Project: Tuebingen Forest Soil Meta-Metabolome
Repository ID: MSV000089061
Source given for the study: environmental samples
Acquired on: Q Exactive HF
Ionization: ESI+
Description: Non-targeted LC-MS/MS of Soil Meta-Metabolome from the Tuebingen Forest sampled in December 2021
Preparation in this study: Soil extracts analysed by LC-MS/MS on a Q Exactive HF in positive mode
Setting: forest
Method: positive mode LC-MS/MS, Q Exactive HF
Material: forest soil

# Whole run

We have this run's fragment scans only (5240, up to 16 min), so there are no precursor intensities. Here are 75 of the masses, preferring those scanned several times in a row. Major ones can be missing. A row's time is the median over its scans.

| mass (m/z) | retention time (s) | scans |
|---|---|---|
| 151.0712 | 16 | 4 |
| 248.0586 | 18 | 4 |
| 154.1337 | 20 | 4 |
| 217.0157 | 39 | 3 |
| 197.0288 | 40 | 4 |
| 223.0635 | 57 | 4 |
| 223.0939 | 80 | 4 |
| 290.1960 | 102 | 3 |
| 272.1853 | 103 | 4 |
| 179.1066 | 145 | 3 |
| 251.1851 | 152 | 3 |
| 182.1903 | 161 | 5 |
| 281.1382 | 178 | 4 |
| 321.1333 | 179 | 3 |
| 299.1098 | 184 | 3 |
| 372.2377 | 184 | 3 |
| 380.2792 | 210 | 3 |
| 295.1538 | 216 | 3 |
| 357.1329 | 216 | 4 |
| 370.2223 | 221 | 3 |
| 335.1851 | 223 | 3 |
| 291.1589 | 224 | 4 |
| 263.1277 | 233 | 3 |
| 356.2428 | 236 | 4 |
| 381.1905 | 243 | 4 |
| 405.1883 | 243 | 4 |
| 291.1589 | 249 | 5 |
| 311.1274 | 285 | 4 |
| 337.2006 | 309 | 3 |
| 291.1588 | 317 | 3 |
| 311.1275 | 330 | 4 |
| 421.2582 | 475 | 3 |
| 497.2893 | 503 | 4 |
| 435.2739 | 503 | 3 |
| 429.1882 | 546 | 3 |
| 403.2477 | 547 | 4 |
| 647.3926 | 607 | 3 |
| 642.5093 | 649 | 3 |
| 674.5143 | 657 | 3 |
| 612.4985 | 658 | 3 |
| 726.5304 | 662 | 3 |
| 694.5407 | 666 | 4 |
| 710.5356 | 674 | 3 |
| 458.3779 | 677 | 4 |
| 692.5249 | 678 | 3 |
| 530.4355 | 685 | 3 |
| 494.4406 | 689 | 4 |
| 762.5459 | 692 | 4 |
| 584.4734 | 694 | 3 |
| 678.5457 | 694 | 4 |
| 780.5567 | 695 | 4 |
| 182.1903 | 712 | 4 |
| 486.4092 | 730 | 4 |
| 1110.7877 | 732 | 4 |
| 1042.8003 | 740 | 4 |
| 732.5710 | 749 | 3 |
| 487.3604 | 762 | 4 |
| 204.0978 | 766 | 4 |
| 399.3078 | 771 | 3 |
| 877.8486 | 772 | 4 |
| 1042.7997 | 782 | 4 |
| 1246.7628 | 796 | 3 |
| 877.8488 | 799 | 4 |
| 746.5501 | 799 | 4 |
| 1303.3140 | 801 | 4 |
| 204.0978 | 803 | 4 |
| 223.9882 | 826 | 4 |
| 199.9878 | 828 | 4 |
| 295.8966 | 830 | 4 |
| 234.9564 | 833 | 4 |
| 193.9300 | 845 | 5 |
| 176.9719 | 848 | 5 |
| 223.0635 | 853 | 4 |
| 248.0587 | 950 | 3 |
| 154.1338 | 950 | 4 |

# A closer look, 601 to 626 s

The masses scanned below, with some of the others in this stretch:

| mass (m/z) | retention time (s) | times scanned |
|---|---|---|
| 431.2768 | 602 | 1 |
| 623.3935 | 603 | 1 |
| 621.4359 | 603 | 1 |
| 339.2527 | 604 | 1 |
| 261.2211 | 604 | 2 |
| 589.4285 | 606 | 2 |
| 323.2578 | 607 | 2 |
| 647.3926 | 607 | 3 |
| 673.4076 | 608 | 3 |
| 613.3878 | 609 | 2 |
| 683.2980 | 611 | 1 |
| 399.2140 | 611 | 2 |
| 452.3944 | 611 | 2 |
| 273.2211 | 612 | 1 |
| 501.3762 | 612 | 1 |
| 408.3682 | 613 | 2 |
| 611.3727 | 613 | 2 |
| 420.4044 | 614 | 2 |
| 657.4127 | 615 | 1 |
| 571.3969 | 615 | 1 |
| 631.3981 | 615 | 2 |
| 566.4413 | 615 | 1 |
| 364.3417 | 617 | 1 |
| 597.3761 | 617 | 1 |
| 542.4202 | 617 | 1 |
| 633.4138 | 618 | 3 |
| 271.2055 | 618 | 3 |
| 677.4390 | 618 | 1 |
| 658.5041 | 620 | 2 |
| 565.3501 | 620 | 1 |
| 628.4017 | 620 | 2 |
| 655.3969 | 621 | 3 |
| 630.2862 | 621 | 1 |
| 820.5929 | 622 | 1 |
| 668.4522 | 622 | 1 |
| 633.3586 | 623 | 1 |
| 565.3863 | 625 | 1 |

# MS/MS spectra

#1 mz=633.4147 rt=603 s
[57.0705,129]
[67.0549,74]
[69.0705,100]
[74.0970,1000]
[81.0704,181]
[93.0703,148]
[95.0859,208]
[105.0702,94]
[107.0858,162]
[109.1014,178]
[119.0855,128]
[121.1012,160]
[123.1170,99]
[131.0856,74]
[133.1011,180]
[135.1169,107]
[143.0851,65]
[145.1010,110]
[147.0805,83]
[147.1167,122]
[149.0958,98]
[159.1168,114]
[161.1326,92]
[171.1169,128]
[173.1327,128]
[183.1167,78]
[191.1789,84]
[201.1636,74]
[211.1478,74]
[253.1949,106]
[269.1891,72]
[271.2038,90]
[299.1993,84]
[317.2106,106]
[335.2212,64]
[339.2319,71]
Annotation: Tentative composition C40H57O6+. (p = 0.78).
Assigned peaks:
57.0705 C4H9+
67.0549 C5H7+
69.0705 C5H9+
81.0704 C6H9+
93.0703 C7H9+
95.0859 C7H11+
105.0702 C8H9+
107.0858 C8H11+
109.1014 C8H13+
119.0855 C9H11+
123.1170 C9H15+
143.0851 C11H11+
161.1326 C12H17+
183.1167 C14H15+
191.1789 C14H23+
201.1636 C15H21+
211.1478 C16H19+
253.1949 C19H25+
317.2106 C20H29O3+
335.2212 C20H31O4+
339.2319 C23H31O2+

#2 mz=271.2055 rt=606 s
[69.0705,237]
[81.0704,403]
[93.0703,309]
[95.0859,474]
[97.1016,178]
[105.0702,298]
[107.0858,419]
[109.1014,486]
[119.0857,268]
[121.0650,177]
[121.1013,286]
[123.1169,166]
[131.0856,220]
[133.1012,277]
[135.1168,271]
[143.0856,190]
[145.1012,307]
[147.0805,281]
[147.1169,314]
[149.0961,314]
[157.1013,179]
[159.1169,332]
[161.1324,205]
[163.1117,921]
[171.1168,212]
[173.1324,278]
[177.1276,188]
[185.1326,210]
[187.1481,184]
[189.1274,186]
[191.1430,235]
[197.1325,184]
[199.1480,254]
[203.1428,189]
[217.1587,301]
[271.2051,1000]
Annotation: Ion formula C19H27O+; adduct and structure open. (p = 1.00).
Assigned peaks:
69.0705 C5H9+
81.0704 C6H9+ (loss of C13H18O)
93.0703 C7H9+ (loss of C12H18O)
95.0859 C7H11+ (loss of C12H16O)
97.1016 C7H13+ (loss of C12H14O)
105.0702 C8H9+ (loss of C11H18O)
107.0858 C8H11+ (loss of C11H16O)
109.1014 C8H13+ (loss of C11H14O)
119.0857 C9H11+ (loss of C10H16O)
121.0650 C8H9O+ (loss of C11H18)
123.1169 C9H15+ (loss of C10H12O)
143.0856 C11H11+ (loss of C8H16O)
161.1324 C12H17+ (loss of C7H10O)
163.1117 C11H15O+ (loss of C8H12)
177.1276 C12H17O+ (loss of C7H10)
185.1326 C14H17+ (loss of C5H10O)
187.1481 C14H19+ (loss of C5H8O)
189.1274 C13H17O+ (loss of C6H10)
191.1430 C13H19O+ (loss of C6H8)
197.1325 C15H17+ (loss of C4H10O)
199.1480 C15H19+ (loss of C4H8O)
203.1428 C14H19O+ (loss of C5H8)
217.1587 C15H21O+ (loss of C4H6)
271.2051 C19H27O+ precursor

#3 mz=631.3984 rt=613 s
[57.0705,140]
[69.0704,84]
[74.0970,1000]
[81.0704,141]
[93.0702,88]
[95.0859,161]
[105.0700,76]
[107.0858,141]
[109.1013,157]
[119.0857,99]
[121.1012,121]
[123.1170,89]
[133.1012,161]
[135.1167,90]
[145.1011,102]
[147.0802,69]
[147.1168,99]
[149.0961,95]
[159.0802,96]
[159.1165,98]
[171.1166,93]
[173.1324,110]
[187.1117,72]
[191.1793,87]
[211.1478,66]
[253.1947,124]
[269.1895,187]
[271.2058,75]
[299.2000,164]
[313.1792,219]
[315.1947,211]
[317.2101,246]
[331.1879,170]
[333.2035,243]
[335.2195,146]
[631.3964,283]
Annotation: Tentative composition C40H55O6+. This ion alone may not settle the call.

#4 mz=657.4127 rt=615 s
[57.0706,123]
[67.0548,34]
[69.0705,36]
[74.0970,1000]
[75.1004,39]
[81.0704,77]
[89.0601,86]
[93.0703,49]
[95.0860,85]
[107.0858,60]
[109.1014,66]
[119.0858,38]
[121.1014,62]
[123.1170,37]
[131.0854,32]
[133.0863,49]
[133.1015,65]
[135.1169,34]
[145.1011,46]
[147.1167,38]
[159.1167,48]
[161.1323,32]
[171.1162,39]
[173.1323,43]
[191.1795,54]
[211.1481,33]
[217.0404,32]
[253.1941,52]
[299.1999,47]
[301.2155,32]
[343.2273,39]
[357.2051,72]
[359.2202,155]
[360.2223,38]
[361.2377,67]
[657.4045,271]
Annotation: Ion formula C40H58NaO6+; adduct and structure open. This ion alone may not settle the call. Some main peaks are unassigned, so the spectrum may be mixed.

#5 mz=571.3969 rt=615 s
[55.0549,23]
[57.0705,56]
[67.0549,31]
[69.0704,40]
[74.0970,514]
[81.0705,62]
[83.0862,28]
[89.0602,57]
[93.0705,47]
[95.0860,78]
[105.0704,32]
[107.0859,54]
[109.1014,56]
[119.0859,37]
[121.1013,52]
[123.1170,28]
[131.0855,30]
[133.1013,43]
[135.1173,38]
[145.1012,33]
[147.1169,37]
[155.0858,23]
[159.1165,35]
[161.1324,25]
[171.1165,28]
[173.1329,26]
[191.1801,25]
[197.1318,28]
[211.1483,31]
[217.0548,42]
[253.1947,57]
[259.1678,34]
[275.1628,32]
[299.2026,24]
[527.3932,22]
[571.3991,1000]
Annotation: Low-mass fragments fit 123.1170 C9H15+, 119.0859 C9H11+, 109.1014 C8H13+, 107.0859 C8H11+, 105.0704 C8H9+, 95.0860 C7H11+, 89.0602 C4H9O2+.

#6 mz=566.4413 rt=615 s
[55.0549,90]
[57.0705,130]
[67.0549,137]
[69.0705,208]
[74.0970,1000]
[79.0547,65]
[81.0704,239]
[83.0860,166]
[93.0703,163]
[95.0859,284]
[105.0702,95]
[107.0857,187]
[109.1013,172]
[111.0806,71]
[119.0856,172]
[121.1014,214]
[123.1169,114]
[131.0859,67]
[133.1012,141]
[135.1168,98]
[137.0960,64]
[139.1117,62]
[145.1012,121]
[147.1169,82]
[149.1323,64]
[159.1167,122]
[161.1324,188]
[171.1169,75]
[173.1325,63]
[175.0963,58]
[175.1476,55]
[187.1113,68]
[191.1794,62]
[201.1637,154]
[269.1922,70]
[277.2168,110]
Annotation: Tentative composition C33H60NO6+. (p = 0.84).
Assigned peaks:
55.0549 C4H7+
57.0705 C4H9+
67.0549 C5H7+
69.0705 C5H9+
74.0970 C4H12N+
79.0547 C6H7+
81.0704 C6H9+
83.0860 C6H11+
93.0703 C7H9+
95.0859 C7H11+
105.0702 C8H9+
107.0857 C8H11+
109.1013 C8H13+
111.0806 C7H11O+
119.0856 C9H11+
123.1169 C9H15+
137.0960 C9H13O+
139.1117 C9H15O+
149.1323 C11H17+
161.1324 C12H17+
175.0963 C8H15O4+
175.1476 C13H19+
187.1113 C13H15O+
191.1794 C14H23+
201.1637 C15H21+
277.2168 C18H29O2+

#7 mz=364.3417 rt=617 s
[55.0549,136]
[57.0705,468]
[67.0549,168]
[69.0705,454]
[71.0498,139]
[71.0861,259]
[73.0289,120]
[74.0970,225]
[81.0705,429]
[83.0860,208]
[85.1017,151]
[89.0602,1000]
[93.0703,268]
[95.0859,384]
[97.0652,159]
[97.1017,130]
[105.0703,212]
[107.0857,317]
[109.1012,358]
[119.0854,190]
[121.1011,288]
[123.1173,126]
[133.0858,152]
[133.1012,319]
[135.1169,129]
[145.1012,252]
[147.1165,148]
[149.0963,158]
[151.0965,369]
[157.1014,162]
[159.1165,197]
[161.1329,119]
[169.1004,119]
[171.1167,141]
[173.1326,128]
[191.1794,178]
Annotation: Tentative composition C20H46NO4+. This scan alone may not settle the call. (p = 0.83).
Assigned peaks:
55.0549 C4H7+
57.0705 C4H9+
67.0549 C5H7+
69.0705 C5H9+
71.0498 C4H7O+
71.0861 C5H11+
73.0289 C3H5O2+
81.0705 C6H9+
83.0860 C6H11+
85.1017 C6H13+
93.0703 C7H9+
95.0859 C7H11+
97.0652 C6H9O+
97.1017 C7H13+
105.0703 C8H9+
107.0857 C8H11+
109.1012 C8H13+
119.0854 C9H11+
123.1173 C9H15+
151.0965 C6H15O4+
161.1329 C12H17+
191.1794 C14H23+

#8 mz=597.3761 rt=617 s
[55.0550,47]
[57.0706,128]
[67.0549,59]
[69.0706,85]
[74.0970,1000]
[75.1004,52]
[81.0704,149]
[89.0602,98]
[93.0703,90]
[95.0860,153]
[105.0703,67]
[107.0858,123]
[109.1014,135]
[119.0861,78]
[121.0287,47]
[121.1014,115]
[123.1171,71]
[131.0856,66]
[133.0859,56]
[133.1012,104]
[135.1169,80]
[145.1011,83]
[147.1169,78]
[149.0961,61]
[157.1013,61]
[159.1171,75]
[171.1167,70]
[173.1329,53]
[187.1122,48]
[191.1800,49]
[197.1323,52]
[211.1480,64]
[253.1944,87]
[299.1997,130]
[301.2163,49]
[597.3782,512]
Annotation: Low-mass fragments fit 123.1171 C9H15+, 119.0861 C9H11+, 109.1014 C8H13+, 107.0858 C8H11+, 105.0703 C8H9+, 95.0860 C7H11+, 93.0703 C7H9+, 89.0602 C4H9O2+, 81.0704 C6H9+.

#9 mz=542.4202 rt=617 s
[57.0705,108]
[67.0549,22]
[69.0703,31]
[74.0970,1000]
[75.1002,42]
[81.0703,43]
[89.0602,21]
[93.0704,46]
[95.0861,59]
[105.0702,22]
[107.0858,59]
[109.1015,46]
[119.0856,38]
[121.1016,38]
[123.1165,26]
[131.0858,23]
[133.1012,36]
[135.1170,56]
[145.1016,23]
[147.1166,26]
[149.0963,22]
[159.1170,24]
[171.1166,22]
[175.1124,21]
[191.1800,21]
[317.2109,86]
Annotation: Ion formula C34H56NO4+; adduct and structure open. (p = 0.99).
Assigned peaks:
57.0705 C4H9+
81.0703 C6H9+
93.0704 C7H9+
95.0861 C7H11+
107.0858 C8H11+
109.1015 C8H13+
317.2109 C20H29O3+

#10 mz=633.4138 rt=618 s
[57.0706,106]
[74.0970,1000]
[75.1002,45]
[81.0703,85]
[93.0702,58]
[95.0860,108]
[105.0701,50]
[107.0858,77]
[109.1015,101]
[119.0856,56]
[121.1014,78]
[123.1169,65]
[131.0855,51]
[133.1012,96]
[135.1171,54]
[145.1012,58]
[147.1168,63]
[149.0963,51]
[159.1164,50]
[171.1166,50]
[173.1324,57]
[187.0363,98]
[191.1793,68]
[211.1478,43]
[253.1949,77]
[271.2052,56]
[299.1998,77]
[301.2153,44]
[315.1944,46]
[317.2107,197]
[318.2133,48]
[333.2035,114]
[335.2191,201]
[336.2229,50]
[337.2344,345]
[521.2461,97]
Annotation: Tentative composition C40H57O6+.

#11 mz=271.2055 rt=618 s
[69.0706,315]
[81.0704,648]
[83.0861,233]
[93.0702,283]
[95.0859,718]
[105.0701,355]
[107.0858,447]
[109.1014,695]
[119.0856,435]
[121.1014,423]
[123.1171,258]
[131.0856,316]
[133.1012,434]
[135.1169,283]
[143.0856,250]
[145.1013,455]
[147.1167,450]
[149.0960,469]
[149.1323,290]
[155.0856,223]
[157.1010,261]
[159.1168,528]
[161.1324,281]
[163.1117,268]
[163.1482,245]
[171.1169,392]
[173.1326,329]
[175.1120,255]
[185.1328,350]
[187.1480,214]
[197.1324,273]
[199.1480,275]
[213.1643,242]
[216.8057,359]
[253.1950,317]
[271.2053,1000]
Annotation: Ion formula C19H27O+; adduct and structure open. (p = 1.00).
Assigned peaks:
69.0706 C5H9+
81.0704 C6H9+ (loss of C13H18O)
83.0861 C6H11+ (loss of C13H16O)
93.0702 C7H9+ (loss of C12H18O)
95.0859 C7H11+ (loss of C12H16O)
105.0701 C8H9+ (loss of C11H18O)
107.0858 C8H11+ (loss of C11H16O)
109.1014 C8H13+ (loss of C11H14O)
119.0856 C9H11+ (loss of C10H16O)
123.1171 C9H15+ (loss of C10H12O)
143.0856 C11H11+ (loss of C8H16O)
149.1323 C11H17+ (loss of C8H10O)
155.0856 C12H11+ (loss of C7H16O)
161.1324 C12H17+ (loss of C7H10O)
163.1117 C11H15O+ (loss of C8H12)
163.1482 C12H19+ (loss of C7H8O)
175.1120 C12H15O+ (loss of C7H12)
185.1328 C14H17+ (loss of C5H10O)
187.1480 C14H19+ (loss of C5H8O)
197.1324 C15H17+ (loss of C4H10O)
199.1480 C15H19+ (loss of C4H8O)
213.1643 C16H21+ (loss of C3H6O)
253.1950 C19H25+ (loss of H2O)
271.2053 C19H27O+ precursor

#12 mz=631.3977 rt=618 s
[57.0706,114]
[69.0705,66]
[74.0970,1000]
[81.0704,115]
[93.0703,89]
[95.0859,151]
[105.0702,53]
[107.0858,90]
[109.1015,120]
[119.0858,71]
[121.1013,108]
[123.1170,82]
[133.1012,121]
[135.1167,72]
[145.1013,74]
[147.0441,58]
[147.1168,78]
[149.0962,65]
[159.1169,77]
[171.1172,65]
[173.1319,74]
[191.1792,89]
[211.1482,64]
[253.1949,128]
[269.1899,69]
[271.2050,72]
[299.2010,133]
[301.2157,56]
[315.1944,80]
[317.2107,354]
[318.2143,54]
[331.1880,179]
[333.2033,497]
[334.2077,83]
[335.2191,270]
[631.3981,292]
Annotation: Low-mass fragments fit 123.1170 C9H15+, 119.0858 C9H11+, 109.1015 C8H13+, 107.0858 C8H11+, 105.0702 C8H9+, 95.0859 C7H11+, 93.0703 C7H9+, 81.0704 C6H9+.

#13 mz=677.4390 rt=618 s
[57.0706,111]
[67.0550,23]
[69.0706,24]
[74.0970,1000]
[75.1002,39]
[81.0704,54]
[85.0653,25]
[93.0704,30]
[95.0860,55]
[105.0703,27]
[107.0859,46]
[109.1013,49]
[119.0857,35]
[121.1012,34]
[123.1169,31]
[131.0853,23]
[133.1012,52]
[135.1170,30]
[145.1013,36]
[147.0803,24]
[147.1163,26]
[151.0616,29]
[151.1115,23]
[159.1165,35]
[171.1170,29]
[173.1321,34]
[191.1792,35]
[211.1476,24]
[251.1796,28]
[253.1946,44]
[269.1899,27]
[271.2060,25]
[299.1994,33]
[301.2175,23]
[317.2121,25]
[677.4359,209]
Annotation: Low-mass fragments fit 95.0860 C7H11+, 81.0704 C6H9+.

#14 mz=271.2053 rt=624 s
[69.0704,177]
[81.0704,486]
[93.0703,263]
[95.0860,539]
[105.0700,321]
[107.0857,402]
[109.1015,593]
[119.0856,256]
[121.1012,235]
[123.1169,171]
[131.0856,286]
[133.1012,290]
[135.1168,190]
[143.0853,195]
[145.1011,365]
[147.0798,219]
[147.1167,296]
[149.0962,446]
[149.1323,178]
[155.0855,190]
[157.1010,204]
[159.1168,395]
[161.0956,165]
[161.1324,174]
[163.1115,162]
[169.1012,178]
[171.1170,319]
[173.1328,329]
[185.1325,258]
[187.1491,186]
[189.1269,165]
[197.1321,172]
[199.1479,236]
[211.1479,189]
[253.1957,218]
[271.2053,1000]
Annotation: Ion formula C19H27O+; adduct and structure open. (p = 1.00).
Assigned peaks:
69.0704 C5H9+
81.0704 C6H9+ (loss of C13H18O)
93.0703 C7H9+ (loss of C12H18O)
95.0860 C7H11+ (loss of C12H16O)
105.0700 C8H9+ (loss of C11H18O)
107.0857 C8H11+ (loss of C11H16O)
109.1015 C8H13+ (loss of C11H14O)
119.0856 C9H11+ (loss of C10H16O)
123.1169 C9H15+ (loss of C10H12O)
143.0853 C11H11+ (loss of C8H16O)
149.1323 C11H17+ (loss of C8H10O)
155.0855 C12H11+ (loss of C7H16O)
161.0956 C11H13O+ (loss of C8H14)
161.1324 C12H17+ (loss of C7H10O)
163.1115 C11H15O+ (loss of C8H12)
169.1012 C13H13+ (loss of C6H14O)
185.1325 C14H17+ (loss of C5H10O)
187.1491 C14H19+ (loss of C5H8O)
189.1269 C13H17O+ (loss of C6H10)
197.1321 C15H17+ (loss of C4H10O)
199.1479 C15H19+ (loss of C4H8O)
211.1479 C16H19+ (loss of C3H8O)
253.1957 C19H25+ (loss of H2O)
271.2053 C19H27O+ precursor

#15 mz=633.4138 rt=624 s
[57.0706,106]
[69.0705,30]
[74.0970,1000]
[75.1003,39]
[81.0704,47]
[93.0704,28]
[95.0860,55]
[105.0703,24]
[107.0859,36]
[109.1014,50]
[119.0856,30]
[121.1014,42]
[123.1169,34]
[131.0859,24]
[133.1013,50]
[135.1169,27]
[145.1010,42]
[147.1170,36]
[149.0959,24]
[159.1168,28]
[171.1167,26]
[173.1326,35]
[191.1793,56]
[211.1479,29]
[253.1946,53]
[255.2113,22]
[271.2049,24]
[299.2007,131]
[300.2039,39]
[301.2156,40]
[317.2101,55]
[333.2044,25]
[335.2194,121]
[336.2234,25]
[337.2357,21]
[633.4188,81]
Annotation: Tentative composition C40H57O6+. Some main peaks are unassigned, so the spectrum may be mixed.

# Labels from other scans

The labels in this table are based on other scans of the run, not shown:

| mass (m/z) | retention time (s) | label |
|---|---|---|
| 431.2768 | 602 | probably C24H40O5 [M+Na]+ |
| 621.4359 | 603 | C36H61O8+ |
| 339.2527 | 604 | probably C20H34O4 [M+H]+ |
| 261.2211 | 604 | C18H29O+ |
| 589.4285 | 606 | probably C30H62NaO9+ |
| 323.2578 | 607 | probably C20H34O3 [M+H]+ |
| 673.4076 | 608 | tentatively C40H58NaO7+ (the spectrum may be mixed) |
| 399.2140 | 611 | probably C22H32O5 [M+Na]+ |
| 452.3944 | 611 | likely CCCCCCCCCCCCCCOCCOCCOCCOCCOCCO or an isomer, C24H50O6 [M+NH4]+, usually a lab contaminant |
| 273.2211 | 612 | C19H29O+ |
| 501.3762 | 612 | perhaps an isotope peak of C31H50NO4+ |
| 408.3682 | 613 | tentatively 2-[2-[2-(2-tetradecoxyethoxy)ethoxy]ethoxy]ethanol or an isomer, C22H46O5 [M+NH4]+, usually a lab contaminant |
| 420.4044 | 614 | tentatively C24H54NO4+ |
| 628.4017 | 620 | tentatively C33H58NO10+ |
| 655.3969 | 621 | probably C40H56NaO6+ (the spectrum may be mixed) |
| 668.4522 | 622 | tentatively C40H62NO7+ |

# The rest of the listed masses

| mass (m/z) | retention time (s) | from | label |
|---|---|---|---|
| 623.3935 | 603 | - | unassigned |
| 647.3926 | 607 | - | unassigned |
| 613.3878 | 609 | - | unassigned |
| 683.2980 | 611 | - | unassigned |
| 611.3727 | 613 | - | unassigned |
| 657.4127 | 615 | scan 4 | probably C40H58NaO6+ (the spectrum may be mixed) |
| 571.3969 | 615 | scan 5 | unassigned |
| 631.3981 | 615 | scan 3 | tentatively C40H55O6+ |
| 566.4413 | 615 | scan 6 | tentatively C33H60NO6+ |
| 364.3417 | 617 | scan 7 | tentatively C20H46NO4+ |
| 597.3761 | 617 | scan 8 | unassigned |
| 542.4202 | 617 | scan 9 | C34H56NO4+ |
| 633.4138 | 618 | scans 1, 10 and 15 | tentatively C40H57O6+ |
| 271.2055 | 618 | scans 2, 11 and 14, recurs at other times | C19H27O+ (perhaps background, or a peak's tail) |
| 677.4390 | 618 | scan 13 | unassigned |
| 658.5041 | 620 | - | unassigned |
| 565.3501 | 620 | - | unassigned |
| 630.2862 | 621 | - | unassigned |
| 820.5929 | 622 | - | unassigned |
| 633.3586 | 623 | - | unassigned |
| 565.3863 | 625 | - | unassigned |